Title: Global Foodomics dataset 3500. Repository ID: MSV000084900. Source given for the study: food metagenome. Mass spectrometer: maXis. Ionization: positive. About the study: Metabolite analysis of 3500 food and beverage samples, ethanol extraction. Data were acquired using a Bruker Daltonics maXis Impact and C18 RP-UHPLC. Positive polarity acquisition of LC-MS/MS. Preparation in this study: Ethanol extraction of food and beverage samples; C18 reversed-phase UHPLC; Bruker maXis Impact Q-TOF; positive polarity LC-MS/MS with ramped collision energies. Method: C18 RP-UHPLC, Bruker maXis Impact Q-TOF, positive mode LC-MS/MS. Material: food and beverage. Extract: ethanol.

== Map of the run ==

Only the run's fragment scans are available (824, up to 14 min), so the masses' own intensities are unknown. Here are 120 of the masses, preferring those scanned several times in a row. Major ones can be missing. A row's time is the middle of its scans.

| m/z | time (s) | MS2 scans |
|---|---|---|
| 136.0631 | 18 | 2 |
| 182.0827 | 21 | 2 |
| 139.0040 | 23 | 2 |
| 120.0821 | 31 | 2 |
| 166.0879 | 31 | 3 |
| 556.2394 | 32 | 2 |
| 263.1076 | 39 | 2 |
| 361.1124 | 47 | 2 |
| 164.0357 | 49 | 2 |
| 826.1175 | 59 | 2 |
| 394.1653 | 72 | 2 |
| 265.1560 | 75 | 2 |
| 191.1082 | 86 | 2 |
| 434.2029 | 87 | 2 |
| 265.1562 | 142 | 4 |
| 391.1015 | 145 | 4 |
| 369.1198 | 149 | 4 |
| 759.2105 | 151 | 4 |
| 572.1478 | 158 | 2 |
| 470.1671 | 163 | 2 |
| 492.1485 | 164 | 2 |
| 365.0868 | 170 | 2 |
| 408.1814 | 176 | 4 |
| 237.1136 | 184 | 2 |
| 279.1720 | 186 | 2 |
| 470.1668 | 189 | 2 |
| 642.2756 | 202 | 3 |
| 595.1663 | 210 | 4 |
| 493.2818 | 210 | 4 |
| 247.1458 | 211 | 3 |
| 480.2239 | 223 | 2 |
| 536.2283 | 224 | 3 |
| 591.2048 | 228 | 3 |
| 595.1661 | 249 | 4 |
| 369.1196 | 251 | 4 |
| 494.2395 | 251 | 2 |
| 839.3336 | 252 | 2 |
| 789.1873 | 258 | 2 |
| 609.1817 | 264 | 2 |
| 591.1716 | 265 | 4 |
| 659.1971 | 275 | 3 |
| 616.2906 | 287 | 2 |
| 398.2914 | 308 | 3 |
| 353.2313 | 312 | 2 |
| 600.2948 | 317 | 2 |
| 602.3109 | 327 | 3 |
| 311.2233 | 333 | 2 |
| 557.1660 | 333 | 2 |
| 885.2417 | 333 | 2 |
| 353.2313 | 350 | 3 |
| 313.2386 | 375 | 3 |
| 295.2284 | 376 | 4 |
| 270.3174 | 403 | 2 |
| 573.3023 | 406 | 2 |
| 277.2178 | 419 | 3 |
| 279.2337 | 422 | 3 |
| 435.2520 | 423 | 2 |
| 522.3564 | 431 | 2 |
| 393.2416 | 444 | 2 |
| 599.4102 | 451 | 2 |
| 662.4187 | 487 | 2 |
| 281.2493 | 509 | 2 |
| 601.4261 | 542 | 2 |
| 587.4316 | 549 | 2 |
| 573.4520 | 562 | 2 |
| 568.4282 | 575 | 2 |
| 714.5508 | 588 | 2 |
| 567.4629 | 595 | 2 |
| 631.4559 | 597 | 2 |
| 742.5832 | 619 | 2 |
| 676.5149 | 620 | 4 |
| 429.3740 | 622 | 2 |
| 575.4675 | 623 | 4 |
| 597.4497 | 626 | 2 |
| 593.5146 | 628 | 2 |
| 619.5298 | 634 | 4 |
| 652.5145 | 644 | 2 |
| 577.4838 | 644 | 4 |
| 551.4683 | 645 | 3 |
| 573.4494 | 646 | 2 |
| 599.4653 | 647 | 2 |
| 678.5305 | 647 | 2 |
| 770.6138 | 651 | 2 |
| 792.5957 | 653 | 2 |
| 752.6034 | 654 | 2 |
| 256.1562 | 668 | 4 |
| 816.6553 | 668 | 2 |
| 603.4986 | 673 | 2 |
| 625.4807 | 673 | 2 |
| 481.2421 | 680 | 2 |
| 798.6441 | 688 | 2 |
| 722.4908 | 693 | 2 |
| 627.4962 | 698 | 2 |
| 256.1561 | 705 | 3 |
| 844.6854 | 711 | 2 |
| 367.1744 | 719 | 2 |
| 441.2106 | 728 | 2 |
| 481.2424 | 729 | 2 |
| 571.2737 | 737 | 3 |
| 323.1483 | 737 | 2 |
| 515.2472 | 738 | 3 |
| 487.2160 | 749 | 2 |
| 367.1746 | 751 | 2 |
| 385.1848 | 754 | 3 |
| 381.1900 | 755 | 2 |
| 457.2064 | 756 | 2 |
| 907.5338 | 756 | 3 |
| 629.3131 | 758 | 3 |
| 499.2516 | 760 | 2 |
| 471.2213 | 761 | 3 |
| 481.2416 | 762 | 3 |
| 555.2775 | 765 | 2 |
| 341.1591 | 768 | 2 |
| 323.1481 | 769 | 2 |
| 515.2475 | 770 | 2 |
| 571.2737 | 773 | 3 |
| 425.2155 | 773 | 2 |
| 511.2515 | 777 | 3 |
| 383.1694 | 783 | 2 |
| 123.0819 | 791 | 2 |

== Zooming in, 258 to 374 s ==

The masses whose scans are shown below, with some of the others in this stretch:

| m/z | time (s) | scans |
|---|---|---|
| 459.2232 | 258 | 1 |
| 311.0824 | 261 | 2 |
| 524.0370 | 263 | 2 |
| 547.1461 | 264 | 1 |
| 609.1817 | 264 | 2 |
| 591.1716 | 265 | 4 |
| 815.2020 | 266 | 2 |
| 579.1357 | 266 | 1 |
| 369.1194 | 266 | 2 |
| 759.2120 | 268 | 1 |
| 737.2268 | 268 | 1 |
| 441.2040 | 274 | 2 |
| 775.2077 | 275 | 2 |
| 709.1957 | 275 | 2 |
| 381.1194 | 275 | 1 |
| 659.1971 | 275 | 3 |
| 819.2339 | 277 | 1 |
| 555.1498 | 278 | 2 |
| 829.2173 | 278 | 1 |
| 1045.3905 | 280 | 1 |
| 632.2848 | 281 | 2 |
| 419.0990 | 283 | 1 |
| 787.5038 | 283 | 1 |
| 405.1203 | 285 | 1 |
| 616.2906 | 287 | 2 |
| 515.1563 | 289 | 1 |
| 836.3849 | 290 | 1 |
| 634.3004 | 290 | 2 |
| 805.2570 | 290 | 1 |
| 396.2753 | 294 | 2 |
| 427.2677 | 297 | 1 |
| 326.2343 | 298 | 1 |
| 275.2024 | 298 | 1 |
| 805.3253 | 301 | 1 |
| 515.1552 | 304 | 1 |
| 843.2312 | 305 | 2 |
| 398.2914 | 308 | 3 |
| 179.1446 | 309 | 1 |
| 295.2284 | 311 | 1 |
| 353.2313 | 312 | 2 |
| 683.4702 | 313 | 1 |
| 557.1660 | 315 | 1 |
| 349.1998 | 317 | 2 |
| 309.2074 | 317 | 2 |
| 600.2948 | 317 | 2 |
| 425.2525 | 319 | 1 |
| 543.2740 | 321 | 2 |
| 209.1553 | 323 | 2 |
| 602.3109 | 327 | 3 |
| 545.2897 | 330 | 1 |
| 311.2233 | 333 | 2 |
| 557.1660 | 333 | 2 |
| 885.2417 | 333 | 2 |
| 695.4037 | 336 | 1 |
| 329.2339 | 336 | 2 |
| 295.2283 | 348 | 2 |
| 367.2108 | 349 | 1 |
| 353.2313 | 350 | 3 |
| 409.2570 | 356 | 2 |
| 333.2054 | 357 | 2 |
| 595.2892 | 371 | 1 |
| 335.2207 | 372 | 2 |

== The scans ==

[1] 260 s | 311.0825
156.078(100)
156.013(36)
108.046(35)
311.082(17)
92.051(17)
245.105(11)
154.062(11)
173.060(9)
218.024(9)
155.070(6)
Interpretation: [M+H]+ of C12H14N4O4S, probably Sulfadimethoxine, COc1cc(NS(=O)(=O)c2ccc(N)cc2)nc(OC)n1. (p = 0.79). Class: Benzene and substituted derivatives.
Candidates for C12H14N4O4S [M+H]+, with the chance of each:
- Sulfadimethoxine, COc1cc(NS(=O)(=O)c2ccc(N)cc2)nc(OC)n1, p=0.79
- sulphamoprine, COc1cc(OC)nc(NS(=O)(=O)c2ccc(N)cc2)n1, p=0.09
- Sulfadoxine, COc1ncnc(NS(=O)(=O)c2ccc(N)cc2)c1OC, p=0.05
- not listed, p=0.07

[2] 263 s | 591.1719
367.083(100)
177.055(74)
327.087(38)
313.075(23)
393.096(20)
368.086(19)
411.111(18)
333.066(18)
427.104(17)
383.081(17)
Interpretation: Likely formula C28H30O14 ([M+H]+, ion C28H31O14+). (p = 0.86). Class: Flavonoids. This scan alone may not settle the call.
Candidates for C28H30O14 [M+H]+, with the chance of each:
- COc1cc(-c2cc(=O)c3c(O)c(C4OC(C)C(O)C(=O)C4OC4OC(C)C(O)C(O)C4O)c(O)cc3o2)ccc1O (in silico), p=0.11
- not listed, p=0.89

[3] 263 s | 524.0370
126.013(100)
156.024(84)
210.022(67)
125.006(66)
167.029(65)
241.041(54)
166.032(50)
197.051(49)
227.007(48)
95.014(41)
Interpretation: Ceftiofur, C19H17N5O7S3, [M+H]+, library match (level 2). SMILES O=C1C(NC(=O)C(=NOC)c2csc(N)n2)C2SCC(CSC(=O)c3ccco3)=C(C(=O)O)N12. (Organoheterocyclic compounds / Lactams)

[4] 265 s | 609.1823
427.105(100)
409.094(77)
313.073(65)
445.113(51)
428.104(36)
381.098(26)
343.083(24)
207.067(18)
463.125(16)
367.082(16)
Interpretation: Tentatively COc1cc2oc(-c3ccc(O)c(O)c3)cc(=O)c2c(O)c1C1OC(CO)C(O)C(O)C1OC1OC(C)C(O)C(O)C1O or a related isomer (C28H32O15, [M+H]+). (p = 0.51) Class: Flavonoids.

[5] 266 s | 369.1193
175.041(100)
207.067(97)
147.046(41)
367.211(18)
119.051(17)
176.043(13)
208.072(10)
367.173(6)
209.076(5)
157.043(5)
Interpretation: Composition C17H21O9+; not identified further. (p = 1.00) Class: Cinnamic acids and derivatives.

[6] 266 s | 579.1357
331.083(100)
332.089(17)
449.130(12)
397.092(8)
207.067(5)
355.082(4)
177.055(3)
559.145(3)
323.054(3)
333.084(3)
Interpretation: Tentative formulas, best first: C26H27O15+ 0.59; C33H23O10+ 0.09. Top candidate: [M+H]+ of C26H26O15.

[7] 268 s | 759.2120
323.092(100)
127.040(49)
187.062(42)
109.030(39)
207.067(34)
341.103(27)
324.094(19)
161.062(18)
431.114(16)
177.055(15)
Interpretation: Composition C34H40NaO18+; not identified further. Another ion of the same compound would help confirm this. (p = 0.93)

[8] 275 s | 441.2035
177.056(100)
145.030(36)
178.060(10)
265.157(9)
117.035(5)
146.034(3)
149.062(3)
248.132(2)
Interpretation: [M+H]+, C24H28N2O6, COc1cc(C=CC(=O)NCCCCNC(=O)C=Cc2ccc(O)c(OC)c2)ccc1O, Diferuloyl putrescine [level 2]. Belongs to Phenols.

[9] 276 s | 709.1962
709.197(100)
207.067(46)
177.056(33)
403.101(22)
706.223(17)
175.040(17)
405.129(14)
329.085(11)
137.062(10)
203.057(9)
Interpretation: Likely formula C30H38O18 ([M+Na]+, ion C30H38NaO18+). (p = 0.91) Class: Carboxylic acids and derivatives. This scan alone may not settle the call.

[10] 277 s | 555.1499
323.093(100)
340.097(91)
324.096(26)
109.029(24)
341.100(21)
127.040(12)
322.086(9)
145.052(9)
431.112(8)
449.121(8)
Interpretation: Tentative formulas, best first: C26H28NaO12+ 0.25; C23H27N2O14+ 0.13.

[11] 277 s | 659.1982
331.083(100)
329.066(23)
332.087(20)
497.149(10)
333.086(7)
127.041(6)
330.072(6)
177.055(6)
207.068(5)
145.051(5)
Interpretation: Tentative formulas, best first: C24H39N2O17S+ 0.16. Mass differences fit C6H10O5 to 497.149.

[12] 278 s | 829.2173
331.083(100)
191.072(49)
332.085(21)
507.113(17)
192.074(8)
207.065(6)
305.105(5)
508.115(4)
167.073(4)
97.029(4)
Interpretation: Likely formula C39H40O20 ([M+H]+, ion C39H41O20+). (p = 0.89) Class: Flavonoids.

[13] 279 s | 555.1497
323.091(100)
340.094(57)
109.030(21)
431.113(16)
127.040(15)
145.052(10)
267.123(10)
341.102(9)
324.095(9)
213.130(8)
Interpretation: Tentative formulas, best first: C26H28NaO12+ 0.21.

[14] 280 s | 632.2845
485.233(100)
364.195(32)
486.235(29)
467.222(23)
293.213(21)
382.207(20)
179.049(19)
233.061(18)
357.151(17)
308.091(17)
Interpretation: Unknown.

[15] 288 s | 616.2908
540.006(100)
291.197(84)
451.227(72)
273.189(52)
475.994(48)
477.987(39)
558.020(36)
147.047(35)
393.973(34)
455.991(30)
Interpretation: Ion formula probably C28H46N3O10S+. This scan alone may not settle the call. (p = 0.76)

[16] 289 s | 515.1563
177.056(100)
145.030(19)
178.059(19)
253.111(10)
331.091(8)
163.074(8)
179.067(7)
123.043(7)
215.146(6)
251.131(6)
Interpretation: Ion formula probably C26H27O11+. (p = 0.52)

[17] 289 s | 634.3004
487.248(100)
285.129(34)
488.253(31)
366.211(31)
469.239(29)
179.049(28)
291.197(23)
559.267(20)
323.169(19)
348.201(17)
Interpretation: Likely formula C28H47N3O11S ([M+H]+, ion C28H48N3O11S+). (p = 0.73).
Candidates for C28H47N3O11S [M+H]+, with the chance of each:
- CCCCCC(O)C=CC1C(SCC(NC(=O)CCC(N)C(=O)O)C(=O)NCC(=O)O)CC(O)C1CC(O)CCC(=O)O (in silico), p=0.15
- not listed, p=0.85

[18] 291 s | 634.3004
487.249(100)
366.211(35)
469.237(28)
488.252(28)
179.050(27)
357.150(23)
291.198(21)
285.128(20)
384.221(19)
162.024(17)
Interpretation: Likely formula C28H47N3O11S ([M+H]+, ion C28H48N3O11S+). This scan alone may not settle the call. (p = 0.71).
Candidates for C28H47N3O11S [M+H]+, with the chance of each:
- CCCCCC(O)C=CC1C(SCC(NC(=O)CCC(N)C(=O)O)C(=O)NCC(=O)O)CC(O)C1CC(O)CCC(=O)O (in silico), p=0.11
- not listed, p=0.89

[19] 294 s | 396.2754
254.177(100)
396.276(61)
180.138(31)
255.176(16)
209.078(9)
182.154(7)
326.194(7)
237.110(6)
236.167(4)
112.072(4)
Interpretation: Ion formula probably C22H38NO5+. This scan alone may not settle the call. (p = 0.71)

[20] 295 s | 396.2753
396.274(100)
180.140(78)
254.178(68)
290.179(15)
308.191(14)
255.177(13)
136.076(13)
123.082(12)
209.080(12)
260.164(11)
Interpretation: Ion formula probably C22H38NO5+. This scan alone may not settle the call. (p = 0.71)

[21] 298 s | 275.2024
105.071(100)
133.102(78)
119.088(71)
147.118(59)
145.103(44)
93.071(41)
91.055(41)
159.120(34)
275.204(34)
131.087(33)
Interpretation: Composition C18H27O2+; not identified further. (p = 1.00) Class: Fatty Acyls.

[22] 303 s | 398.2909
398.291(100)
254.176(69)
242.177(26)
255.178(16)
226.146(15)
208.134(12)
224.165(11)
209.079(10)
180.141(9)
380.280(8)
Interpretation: Tentative formulas, best first: C20H41NNaO5+ 0.09. Mass differences fit H2O to 380.280.

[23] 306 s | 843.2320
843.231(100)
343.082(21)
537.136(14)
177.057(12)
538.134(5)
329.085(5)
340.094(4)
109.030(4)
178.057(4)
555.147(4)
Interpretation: Likely Smiglaside C (Not validated), COc1cc(C=CC(=O)OCC2OC(CO)(OC3OC(COC(C)=O)C(OC(C)=O)C(O)C3OC(C)=O)C(OC(=O)C=Cc3ccc(O)c(OC)c3)C2O)ccc1O or a close isomer (C38H44O20, [M+Na]+). (p = 0.88). Class: Carboxylic acids and derivatives. This scan alone may not settle the call.
Candidates for C38H44O20 [M+Na]+, with the chance of each:
- Smiglaside C (Not validated), COc1cc(C=CC(=O)OCC2OC(CO)(OC3OC(COC(C)=O)C(OC(C)=O)C(O)C3OC(C)=O)C(OC(=O)C=Cc3ccc(O)c(OC)c3)C2O)ccc1O, p=0.34
- COc1cc(C=CC(=O)OCC2OC(COC(C)=O)(OC3OC(COC(C)=O)C(O)C(O)C3OC(C)=O)C(OC(=O)C=Cc3ccc(O)c(OC)c3)C2O)ccc1O, p=0.03
- not listed, p=0.63

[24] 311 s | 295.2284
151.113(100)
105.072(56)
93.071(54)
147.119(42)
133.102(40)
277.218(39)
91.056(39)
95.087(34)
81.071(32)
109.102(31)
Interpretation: Composition C18H31O3+; not identified further. (p = 1.00)

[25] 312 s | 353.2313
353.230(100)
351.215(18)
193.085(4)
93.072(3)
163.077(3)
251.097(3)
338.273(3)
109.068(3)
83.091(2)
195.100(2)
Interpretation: Ion formula probably C18H34NaO5+. This scan alone may not settle the call.

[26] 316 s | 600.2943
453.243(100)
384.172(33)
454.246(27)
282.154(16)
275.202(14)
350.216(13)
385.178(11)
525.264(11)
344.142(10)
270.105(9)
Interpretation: Ion formula probably C28H46N3O9S+. This scan alone may not settle the call. (p = 0.55)

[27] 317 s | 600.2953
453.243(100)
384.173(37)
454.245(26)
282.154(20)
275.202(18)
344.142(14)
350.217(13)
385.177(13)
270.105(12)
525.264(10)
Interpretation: Ion formula probably C28H46N3O9S+. This scan alone may not settle the call. (p = 0.56)

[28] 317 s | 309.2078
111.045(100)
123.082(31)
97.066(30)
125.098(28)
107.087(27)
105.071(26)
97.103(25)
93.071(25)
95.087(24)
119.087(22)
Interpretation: Tentatively the lipid FA 18:4;O2 (C18H28O4, [M+H]+). (p = 0.55)

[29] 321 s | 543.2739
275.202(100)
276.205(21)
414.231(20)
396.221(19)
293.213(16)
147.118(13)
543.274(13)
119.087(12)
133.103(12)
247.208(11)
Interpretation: Tentative formulas, best first: C27H44O9P+ 0.65; C29H39N2O8+ 0.25. Top candidate: [M+H]+ of C27H43O9P.

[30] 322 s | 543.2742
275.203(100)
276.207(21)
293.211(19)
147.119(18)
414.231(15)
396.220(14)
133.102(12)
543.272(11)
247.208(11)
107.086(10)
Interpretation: Mass differences fit C5H7NO3 to 414.231. By mass alone: 147.119 C11H15+.

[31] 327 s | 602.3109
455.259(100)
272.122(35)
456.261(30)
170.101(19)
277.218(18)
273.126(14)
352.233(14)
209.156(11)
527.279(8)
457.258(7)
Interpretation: Tentative formulas, best first: C31H44N3O9+ 0.24.

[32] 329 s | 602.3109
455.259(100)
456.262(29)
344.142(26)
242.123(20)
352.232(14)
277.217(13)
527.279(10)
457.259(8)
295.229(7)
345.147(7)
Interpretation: Tentative formulas, best first: C31H44N3O9+ 0.17.

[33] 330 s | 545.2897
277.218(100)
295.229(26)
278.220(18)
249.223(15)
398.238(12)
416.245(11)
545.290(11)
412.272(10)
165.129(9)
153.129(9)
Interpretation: Ion formula probably C29H46NaO6S+. Another ion of the same compound would help confirm this. (p = 0.63)

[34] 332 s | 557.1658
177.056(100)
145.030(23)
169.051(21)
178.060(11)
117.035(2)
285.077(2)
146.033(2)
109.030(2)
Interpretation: Composition C28H29O12+; not identified further. (p = 0.91) Class: Cinnamic acids and derivatives.

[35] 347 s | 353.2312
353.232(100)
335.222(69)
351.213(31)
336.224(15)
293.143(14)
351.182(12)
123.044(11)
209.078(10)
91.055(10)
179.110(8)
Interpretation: Tentative formulas, best first: C15H33N2O7+ 0.19. Mass differences fit H2O to 335.222. By mass alone: 91.055 C7H7+.

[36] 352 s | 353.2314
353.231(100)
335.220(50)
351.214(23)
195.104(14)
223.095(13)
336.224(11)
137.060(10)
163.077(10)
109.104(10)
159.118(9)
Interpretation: Tentative formulas, best first: C15H33N2O7+ 0.19. Mass differences fit H2O to 335.220. By mass alone: 109.104 C8H13+.

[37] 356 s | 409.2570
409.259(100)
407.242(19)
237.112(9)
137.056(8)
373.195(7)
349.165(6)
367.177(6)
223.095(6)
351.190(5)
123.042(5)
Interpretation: Tentative formulas, best first: C18H37N2O8+ 0.08.

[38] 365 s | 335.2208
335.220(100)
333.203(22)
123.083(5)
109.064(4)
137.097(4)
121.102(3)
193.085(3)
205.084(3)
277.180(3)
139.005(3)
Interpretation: Tentative formulas, best first: C15H31N2O6+ 0.75. Top candidate: [M+H]+ of C15H30N2O6.

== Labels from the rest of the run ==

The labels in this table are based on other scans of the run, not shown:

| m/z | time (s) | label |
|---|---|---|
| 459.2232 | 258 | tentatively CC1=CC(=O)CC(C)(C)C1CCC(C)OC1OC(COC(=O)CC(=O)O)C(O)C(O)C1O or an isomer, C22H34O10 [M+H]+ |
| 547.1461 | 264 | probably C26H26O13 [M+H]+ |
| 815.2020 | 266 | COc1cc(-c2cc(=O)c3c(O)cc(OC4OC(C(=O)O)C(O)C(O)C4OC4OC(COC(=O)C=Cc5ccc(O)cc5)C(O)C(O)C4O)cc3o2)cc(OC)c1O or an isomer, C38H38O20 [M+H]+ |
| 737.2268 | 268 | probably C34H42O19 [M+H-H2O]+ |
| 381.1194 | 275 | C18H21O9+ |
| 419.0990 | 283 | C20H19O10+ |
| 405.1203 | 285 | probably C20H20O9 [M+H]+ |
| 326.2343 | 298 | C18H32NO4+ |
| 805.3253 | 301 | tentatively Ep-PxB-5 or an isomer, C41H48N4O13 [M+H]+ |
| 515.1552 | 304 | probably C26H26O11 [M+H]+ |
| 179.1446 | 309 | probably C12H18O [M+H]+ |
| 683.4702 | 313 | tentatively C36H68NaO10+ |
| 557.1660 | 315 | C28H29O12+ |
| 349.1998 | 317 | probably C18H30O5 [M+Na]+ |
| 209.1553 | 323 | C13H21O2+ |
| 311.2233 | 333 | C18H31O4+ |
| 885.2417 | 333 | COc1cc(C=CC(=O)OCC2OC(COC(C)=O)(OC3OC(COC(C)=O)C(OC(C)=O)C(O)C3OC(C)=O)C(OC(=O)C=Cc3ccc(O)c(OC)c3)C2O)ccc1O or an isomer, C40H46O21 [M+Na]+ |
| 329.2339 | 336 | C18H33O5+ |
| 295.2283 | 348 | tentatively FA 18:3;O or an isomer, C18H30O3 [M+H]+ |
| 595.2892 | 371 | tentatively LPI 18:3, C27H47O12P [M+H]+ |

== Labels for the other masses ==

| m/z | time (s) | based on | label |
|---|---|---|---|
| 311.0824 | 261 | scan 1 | likely Sulfadimethoxine, C12H14N4O4S [M+H]+, often an added standard |
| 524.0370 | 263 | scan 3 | putatively Ceftiofur, C19H17N5O7S3 [M+H]+ |
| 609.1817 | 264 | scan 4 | tentatively COc1cc2oc(-c3ccc(O)c(O)c3)cc(=O)c2c(O)c1C1OC(CO)C(O)C(O)C1OC1OC(C)C(O)C(O)C1O or an isomer, C28H32O15 [M+H]+ |
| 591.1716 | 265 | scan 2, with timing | probably [M+H-H2O]+ of the molecule that gives 609.1817 (C28H32O15) |
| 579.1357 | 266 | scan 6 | unassigned |
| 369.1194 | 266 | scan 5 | C17H21O9+ |
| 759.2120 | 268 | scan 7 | probably C34H40NaO18+ |
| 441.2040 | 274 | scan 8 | putatively Diferuloyl putrescine, C24H28N2O6 [M+H]+ |
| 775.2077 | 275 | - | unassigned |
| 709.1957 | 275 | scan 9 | probably C30H38O18 [M+Na]+ |
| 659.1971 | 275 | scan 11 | unassigned |
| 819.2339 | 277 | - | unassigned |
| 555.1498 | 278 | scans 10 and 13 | unassigned |
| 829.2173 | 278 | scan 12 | probably C39H40O20 [M+H]+ |
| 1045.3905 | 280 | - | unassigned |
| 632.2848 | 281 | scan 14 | unassigned |
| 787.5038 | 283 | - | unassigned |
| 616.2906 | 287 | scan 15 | tentatively C28H46N3O10S+ |
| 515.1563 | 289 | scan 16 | tentatively C26H27O11+ |
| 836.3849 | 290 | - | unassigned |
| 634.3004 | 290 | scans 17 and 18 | probably C28H47N3O11S [M+H]+ |
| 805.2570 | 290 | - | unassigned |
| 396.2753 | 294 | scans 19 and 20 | tentatively C22H38NO5+ |
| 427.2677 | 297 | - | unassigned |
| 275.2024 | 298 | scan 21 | C18H27O2+ |
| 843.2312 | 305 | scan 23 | likely Smiglaside C (Not validated) or an isomer, C38H44O20 [M+Na]+ |
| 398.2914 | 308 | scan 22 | unassigned |
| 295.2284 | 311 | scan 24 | C18H31O3+ |
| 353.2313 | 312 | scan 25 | tentatively C18H34NaO5+ |
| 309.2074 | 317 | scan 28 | tentatively FA 18:4;O2, C18H28O4 [M+H]+ |
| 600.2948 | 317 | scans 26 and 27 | tentatively C28H46N3O9S+ |
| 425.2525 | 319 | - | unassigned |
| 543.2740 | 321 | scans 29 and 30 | unassigned |
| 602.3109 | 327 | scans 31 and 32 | unassigned |
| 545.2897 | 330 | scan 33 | tentatively C29H46NaO6S+ |
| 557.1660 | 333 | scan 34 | C28H29O12+ |
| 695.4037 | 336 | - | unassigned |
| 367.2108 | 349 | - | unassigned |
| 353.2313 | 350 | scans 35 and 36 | unassigned |
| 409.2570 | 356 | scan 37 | unassigned |
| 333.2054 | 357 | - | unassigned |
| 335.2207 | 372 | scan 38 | unassigned |

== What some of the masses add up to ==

- At 264 s, 2 masses probably come from one molecule, tentatively COc1cc2oc(-c3ccc(O)c(O)c3)cc(=O)c2c(O)c1C1OC(CO)C(O)C(O)C1OC1OC(C)C(O)C(O)C1O or an isomer (C28H32O15): 609.1817 [M+H]+ and 591.1716 [M+H-H2O]+.